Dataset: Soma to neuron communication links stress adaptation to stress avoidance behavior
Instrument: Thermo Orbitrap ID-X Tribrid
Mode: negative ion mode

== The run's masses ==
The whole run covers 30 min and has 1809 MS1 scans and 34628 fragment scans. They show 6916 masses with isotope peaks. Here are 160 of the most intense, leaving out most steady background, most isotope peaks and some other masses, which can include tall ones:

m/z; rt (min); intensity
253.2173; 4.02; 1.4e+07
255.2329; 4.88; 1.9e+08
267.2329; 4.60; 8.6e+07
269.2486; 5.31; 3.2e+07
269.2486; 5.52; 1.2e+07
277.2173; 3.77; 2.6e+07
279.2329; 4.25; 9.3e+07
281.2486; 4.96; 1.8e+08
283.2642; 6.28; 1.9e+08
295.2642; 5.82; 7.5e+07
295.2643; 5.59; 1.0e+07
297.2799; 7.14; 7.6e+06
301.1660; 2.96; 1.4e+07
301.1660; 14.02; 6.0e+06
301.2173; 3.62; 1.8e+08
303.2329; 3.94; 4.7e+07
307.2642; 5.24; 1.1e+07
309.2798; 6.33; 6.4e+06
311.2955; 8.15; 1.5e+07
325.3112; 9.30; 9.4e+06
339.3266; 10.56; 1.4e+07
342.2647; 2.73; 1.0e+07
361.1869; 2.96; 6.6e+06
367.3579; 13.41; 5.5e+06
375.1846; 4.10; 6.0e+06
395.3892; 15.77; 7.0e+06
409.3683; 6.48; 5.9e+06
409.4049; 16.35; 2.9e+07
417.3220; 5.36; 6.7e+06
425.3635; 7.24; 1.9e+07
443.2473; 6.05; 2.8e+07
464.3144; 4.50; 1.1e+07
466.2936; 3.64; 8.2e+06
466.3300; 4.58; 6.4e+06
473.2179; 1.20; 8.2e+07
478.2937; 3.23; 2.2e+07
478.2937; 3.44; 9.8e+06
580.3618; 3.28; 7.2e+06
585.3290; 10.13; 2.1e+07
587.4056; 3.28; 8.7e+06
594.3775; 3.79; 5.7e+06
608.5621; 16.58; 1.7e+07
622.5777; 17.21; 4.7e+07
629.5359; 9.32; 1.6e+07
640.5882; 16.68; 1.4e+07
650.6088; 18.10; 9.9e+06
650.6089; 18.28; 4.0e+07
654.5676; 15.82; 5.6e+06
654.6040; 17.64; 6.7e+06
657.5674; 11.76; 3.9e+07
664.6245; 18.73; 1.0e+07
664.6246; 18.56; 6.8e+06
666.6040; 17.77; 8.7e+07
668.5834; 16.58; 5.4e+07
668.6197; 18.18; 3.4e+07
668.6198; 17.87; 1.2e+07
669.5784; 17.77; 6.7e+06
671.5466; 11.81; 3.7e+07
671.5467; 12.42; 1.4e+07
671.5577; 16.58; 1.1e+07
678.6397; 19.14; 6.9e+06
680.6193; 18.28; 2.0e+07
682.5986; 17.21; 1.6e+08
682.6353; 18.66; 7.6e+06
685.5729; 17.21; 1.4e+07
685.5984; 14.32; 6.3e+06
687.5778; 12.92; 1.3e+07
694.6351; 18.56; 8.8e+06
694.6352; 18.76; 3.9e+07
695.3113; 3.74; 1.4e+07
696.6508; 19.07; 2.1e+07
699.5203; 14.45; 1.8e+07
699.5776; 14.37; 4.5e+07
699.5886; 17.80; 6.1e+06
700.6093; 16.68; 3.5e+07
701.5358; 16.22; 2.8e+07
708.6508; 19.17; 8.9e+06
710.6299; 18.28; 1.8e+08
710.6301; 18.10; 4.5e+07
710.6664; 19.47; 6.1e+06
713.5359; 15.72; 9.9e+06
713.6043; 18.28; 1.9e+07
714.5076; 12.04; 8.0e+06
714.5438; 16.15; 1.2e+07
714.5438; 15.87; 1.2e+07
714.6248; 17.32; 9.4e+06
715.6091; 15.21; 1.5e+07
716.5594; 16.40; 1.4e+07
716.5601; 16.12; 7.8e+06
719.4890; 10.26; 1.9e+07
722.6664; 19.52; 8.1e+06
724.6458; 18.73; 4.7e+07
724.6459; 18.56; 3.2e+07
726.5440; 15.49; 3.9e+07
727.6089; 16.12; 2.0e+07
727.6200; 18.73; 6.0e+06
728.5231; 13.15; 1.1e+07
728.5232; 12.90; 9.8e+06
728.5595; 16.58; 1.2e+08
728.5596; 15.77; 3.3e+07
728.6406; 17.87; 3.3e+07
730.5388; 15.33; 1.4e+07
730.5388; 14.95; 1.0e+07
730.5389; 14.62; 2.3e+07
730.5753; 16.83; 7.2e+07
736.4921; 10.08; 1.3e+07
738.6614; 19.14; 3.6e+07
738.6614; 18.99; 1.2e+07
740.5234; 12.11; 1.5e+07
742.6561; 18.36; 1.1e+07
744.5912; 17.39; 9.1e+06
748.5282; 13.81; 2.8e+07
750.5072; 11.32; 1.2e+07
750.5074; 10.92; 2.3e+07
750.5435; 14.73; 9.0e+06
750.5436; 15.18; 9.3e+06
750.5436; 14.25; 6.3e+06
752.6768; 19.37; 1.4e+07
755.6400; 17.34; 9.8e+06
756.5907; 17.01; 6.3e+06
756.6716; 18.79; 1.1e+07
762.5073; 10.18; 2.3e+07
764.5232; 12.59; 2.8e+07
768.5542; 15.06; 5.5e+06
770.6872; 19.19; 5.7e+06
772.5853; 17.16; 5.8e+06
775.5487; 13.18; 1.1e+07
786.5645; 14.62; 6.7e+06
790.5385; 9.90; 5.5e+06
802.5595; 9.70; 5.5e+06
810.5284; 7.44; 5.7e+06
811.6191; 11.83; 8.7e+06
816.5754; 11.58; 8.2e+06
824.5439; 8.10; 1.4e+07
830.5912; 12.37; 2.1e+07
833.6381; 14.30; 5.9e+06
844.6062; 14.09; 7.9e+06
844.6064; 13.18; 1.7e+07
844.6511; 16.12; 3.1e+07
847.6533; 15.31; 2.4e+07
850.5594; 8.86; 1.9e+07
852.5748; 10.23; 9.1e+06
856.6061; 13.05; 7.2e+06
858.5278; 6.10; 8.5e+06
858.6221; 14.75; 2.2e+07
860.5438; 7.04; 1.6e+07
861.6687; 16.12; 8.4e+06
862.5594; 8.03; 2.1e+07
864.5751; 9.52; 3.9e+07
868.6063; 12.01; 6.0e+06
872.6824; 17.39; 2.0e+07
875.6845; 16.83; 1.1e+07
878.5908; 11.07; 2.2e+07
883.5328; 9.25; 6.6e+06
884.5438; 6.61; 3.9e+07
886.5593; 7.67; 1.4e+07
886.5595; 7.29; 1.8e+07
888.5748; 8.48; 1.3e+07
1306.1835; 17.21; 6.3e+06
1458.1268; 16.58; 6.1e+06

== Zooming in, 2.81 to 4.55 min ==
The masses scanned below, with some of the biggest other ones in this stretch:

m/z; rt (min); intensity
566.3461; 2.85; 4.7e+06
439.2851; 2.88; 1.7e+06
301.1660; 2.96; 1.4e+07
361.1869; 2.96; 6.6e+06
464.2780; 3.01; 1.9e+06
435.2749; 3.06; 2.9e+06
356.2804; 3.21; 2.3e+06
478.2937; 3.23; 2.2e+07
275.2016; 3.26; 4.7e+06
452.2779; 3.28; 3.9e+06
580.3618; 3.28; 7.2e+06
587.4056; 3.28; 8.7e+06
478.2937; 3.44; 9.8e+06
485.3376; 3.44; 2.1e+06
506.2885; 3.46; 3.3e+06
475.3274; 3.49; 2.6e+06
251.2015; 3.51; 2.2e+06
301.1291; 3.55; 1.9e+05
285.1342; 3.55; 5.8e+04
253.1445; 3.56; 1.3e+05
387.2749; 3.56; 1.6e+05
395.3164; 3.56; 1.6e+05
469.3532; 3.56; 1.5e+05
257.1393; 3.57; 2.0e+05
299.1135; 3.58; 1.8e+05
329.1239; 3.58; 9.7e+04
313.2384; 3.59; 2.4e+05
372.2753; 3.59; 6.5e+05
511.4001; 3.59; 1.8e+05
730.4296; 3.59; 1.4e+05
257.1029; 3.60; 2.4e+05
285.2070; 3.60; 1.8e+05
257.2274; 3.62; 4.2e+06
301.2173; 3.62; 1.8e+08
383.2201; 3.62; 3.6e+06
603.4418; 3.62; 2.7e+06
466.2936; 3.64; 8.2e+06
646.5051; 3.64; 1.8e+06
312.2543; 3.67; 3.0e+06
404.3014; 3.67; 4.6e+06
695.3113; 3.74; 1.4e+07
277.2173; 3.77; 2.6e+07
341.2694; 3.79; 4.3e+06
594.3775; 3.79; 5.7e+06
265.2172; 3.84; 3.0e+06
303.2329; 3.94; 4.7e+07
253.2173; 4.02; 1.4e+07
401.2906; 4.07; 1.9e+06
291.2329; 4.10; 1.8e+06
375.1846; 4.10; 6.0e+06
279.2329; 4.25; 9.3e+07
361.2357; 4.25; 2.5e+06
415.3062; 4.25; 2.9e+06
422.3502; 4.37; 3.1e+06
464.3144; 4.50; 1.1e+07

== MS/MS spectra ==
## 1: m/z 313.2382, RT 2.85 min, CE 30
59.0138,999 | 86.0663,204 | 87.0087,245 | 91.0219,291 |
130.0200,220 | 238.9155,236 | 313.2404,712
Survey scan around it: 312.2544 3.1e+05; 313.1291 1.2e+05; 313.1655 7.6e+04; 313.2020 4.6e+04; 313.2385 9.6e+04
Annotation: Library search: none. Tentative formulas, best first: C18H33O4- 0.28. The spectrum may be mixed.

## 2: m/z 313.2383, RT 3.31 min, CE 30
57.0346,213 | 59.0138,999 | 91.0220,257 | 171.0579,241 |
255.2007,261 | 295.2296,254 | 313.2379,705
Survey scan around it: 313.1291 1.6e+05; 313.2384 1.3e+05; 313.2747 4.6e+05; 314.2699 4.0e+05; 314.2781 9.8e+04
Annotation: Composition C18H33O4-; not identified further. A better scan would help confirm this. The spectrum may be mixed.
Peaks:
- 57.0346: C3H5O-
- 59.0138: C2H3O2-
- 313.2379: precursor

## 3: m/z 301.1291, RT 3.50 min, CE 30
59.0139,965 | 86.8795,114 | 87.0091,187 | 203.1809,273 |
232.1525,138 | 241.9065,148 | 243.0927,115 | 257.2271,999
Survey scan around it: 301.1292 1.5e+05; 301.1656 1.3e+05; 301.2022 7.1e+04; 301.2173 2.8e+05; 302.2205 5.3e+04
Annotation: Composition C14H21O7-; not identified further. A better scan would help confirm this. The spectrum may be mixed.

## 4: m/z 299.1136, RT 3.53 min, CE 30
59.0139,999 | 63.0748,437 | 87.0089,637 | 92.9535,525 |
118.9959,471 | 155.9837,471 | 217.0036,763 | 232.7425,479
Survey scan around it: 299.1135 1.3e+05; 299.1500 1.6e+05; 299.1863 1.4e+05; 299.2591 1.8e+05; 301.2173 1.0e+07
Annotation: Composition C14H19O7-; not identified further. A better scan would help confirm this. The spectrum may be mixed.

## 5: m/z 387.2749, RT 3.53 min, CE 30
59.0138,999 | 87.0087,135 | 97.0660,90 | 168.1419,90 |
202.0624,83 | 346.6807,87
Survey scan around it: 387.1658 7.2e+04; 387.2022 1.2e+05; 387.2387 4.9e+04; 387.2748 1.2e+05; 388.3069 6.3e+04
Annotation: Ion formula probably C21H39O6-. The spectrum may be mixed.
Peaks:
- 59.0138: C2H3O2-
- 87.0087: C3H3O3-
- 97.0660: C6H9O-

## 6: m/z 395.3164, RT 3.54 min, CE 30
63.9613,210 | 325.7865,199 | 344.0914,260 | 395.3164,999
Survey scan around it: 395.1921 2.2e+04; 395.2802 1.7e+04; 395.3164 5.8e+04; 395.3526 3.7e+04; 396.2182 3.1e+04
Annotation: Composition C24H43O4-; not identified further. A better scan would help confirm this. The spectrum may be mixed.

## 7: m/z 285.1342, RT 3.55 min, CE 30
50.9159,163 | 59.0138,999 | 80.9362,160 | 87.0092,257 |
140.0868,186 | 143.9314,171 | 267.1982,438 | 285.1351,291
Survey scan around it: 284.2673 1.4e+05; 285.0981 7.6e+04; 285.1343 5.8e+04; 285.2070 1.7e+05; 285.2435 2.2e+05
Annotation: Ion formula probably C14H21O6-. A better scan would help confirm this. The spectrum may be mixed.
Peaks:
- 59.0138: C2H3O2-
- 87.0092: C3H3O3- loss of C11H18O3
- 285.1351: precursor

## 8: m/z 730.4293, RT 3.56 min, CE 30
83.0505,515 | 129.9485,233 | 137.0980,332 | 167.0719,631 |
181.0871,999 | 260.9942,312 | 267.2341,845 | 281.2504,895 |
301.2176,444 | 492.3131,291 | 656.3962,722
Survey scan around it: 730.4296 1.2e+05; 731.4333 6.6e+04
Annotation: Ion formula probably C37H65NO11P-.

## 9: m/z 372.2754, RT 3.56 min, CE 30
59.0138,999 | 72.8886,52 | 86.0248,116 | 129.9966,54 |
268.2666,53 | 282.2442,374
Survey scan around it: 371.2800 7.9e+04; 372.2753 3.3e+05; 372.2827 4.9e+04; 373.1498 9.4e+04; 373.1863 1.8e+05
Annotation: Composition C20H38NO5-; not identified further.
Peaks:
- 59.0138: C2H3O2-
- 86.0248: C3H4NO2-
- 282.2442: C17H32NO2- loss of C3H6O3

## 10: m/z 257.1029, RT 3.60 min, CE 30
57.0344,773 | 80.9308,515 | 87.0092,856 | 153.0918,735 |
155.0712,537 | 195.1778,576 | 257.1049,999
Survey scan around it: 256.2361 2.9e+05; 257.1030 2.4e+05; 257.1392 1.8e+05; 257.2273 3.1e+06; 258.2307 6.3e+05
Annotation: Composition C12H17O6-; not identified further.
Peaks:
- 57.0344: C3H5O-
- 87.0092: C3H3O3- loss of C9H14O3
- 153.0918: C9H13O2- loss of C3H4O4
- 155.0712: C8H11O3- loss of C4H6O3
- 257.1049: precursor

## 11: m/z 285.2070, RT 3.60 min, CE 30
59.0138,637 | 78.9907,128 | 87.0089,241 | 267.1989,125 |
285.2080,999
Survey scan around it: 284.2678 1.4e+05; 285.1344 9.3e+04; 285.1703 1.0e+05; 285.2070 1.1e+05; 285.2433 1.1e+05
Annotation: Composition C16H29O4-; not identified further.
Peaks:
- 59.0138: C2H3O2-
- 87.0089: C3H3O3- loss of C13H26O
- 285.2080: precursor

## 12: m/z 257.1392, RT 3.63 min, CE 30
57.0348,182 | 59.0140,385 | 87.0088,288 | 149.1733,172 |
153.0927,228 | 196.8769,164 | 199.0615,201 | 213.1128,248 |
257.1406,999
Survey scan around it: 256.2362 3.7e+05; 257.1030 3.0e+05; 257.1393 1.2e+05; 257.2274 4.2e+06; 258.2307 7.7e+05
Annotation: Composition C13H21O5-; not identified further.
Peaks:
- 57.0348: C3H5O-
- 59.0140: C2H3O2- loss of C11H18O3
- 87.0088: C3H3O3- loss of C10H18O2
- 153.0927: C9H13O2- loss of C4H8O3
- 199.0615: C9H11O5- loss of C4H10
- 213.1128: C11H17O4- loss of C2H4O
- 257.1406: precursor

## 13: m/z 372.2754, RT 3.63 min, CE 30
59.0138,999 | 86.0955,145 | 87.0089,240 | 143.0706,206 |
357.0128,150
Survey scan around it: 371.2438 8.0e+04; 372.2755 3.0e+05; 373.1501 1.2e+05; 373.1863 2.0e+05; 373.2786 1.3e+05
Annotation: C20H38NO5-; most likely C20H39NO5 as [M-H]-. No structure assigned.
Peaks:
- 59.0138: C2H3O2-
- 87.0089: C3H3O3-
- 143.0706: C7H11O3-

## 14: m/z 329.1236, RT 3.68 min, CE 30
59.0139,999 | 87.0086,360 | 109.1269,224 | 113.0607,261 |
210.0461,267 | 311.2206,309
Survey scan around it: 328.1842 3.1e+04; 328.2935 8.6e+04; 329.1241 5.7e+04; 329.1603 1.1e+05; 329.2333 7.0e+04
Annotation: Composition C15H21O8-; not identified further. A better scan would help confirm this. The spectrum may be mixed.
Peaks:
- 59.0139: C2H3O2-
- 87.0086: C3H3O3-
- 113.0607: C6H9O2-

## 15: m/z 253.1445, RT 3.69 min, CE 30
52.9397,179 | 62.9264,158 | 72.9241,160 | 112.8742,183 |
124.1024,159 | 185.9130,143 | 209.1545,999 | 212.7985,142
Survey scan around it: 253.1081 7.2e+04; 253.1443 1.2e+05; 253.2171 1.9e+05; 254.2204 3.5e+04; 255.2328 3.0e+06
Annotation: C14H21O4-; most likely C14H22O4 as [M-H]-. No structure assigned. The spectrum may be mixed.

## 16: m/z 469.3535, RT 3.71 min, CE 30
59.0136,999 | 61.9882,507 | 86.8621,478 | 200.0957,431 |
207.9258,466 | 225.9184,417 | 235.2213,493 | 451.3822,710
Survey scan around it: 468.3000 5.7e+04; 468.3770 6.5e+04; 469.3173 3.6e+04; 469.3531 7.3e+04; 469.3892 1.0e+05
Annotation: Ion formula probably C27H49O6-. A better scan would help confirm this. The spectrum may be mixed.

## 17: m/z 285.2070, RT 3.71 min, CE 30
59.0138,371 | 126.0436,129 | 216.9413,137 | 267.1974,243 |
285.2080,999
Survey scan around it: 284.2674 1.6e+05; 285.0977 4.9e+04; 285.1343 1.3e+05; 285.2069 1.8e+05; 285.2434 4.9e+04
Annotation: Composition C16H29O4-; not identified further.
Peaks:
- 59.0138: C2H3O2-
- 267.1974: C16H27O3- loss of H2O
- 285.2080: precursor

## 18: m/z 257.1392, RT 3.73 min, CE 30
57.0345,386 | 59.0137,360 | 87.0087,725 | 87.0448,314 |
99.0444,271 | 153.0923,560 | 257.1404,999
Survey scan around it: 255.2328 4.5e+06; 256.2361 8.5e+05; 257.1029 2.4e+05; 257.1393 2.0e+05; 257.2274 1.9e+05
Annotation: Composition C13H21O5-; not identified further.
Peaks:
- 57.0345: C3H5O-
- 59.0137: C2H3O2- loss of C11H18O3
- 87.0087: C3H3O3- loss of C10H18O2
- 87.0448: C4H7O2- loss of C9H14O3
- 99.0444: C5H7O2- loss of C8H14O3
- 153.0923: C9H13O2- loss of C4H8O3
- 257.1404: precursor

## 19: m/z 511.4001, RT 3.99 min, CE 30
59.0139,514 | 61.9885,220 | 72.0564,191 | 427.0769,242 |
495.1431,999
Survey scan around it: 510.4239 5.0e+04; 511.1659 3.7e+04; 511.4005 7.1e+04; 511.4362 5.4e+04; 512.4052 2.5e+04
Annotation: Ion formula probably C30H55O6-. This ion alone may not settle the call. The spectrum may be mixed.

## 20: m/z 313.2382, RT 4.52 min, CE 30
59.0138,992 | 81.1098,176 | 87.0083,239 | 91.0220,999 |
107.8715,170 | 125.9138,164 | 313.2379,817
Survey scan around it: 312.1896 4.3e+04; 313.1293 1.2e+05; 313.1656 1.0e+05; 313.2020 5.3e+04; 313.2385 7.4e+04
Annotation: Ion formula probably C18H33O4-. A better scan would help confirm this. The spectrum may be mixed.

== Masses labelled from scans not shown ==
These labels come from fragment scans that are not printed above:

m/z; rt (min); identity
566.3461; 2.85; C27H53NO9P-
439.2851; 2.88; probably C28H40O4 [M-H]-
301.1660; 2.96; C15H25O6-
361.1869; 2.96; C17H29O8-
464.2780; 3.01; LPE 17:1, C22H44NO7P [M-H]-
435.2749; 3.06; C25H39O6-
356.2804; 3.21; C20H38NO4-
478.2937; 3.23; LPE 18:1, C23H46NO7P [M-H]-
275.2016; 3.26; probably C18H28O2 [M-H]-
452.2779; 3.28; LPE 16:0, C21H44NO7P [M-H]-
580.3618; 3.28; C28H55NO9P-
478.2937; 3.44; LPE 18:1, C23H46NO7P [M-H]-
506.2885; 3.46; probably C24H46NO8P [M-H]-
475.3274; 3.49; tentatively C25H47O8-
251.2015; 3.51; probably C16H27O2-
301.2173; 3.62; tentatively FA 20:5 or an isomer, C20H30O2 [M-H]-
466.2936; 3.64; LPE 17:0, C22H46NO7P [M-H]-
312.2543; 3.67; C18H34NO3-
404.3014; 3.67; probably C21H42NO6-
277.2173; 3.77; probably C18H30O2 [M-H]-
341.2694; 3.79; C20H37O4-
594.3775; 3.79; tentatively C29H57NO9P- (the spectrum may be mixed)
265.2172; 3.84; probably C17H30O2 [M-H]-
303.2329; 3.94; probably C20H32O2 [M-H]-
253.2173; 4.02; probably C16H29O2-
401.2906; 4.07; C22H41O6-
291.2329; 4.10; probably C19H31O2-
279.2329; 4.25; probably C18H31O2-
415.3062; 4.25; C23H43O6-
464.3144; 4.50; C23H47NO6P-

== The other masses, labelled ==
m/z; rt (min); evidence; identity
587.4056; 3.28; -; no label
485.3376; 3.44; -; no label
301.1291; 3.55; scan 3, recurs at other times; probably C14H21O7- (the spectrum may be mixed) (perhaps background, or a peak's tail)
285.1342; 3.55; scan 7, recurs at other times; tentatively C14H21O6- (the spectrum may be mixed) (perhaps background, or a peak's tail)
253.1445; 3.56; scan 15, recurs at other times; probably C14H22O4 [M-H]- (the spectrum may be mixed) (perhaps background, or a peak's tail)
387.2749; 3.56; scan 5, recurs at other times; tentatively C21H39O6- (the spectrum may be mixed) (perhaps background, or a peak's tail)
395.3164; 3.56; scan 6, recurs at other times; probably C24H43O4- (the spectrum may be mixed) (perhaps background, or a peak's tail)
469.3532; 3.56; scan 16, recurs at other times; tentatively C27H49O6- (the spectrum may be mixed) (perhaps background, or a peak's tail)
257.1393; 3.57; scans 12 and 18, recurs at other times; C13H21O5- (perhaps background, or a peak's tail)
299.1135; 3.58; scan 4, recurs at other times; probably C14H19O7- (the spectrum may be mixed) (perhaps background, or a peak's tail)
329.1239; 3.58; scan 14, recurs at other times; probably C15H21O8- (the spectrum may be mixed) (perhaps background, or a peak's tail)
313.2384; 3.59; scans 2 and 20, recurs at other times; probably C18H33O4- (the spectrum may be mixed) (perhaps background, or a peak's tail)
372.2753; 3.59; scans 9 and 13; probably C20H39NO5 [M-H]-
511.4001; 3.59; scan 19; tentatively C30H55O6- (the spectrum may be mixed)
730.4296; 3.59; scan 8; tentatively C37H65NO11P-
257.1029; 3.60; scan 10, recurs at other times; C12H17O6- (perhaps background, or a peak's tail)
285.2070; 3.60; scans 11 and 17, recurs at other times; C16H29O4- (perhaps background, or a peak's tail)
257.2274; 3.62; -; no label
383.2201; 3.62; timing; probably [M-H+CH3COONa]- of the molecule that gives 301.2173 (tentatively FA 20:5 or an isomer)
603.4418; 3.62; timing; probably [2M-H]- of the molecule that gives 301.2173 (tentatively FA 20:5 or an isomer)
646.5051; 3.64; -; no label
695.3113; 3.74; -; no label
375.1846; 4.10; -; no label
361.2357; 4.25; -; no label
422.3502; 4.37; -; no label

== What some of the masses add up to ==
- At 3.62 min, 3 masses probably come from one molecule, tentatively FA 20:5 or an isomer (C20H30O2): 301.2173 [M-H]-, 383.2201 [M-H+CH3COONa]- and 603.4418 [2M-H]-.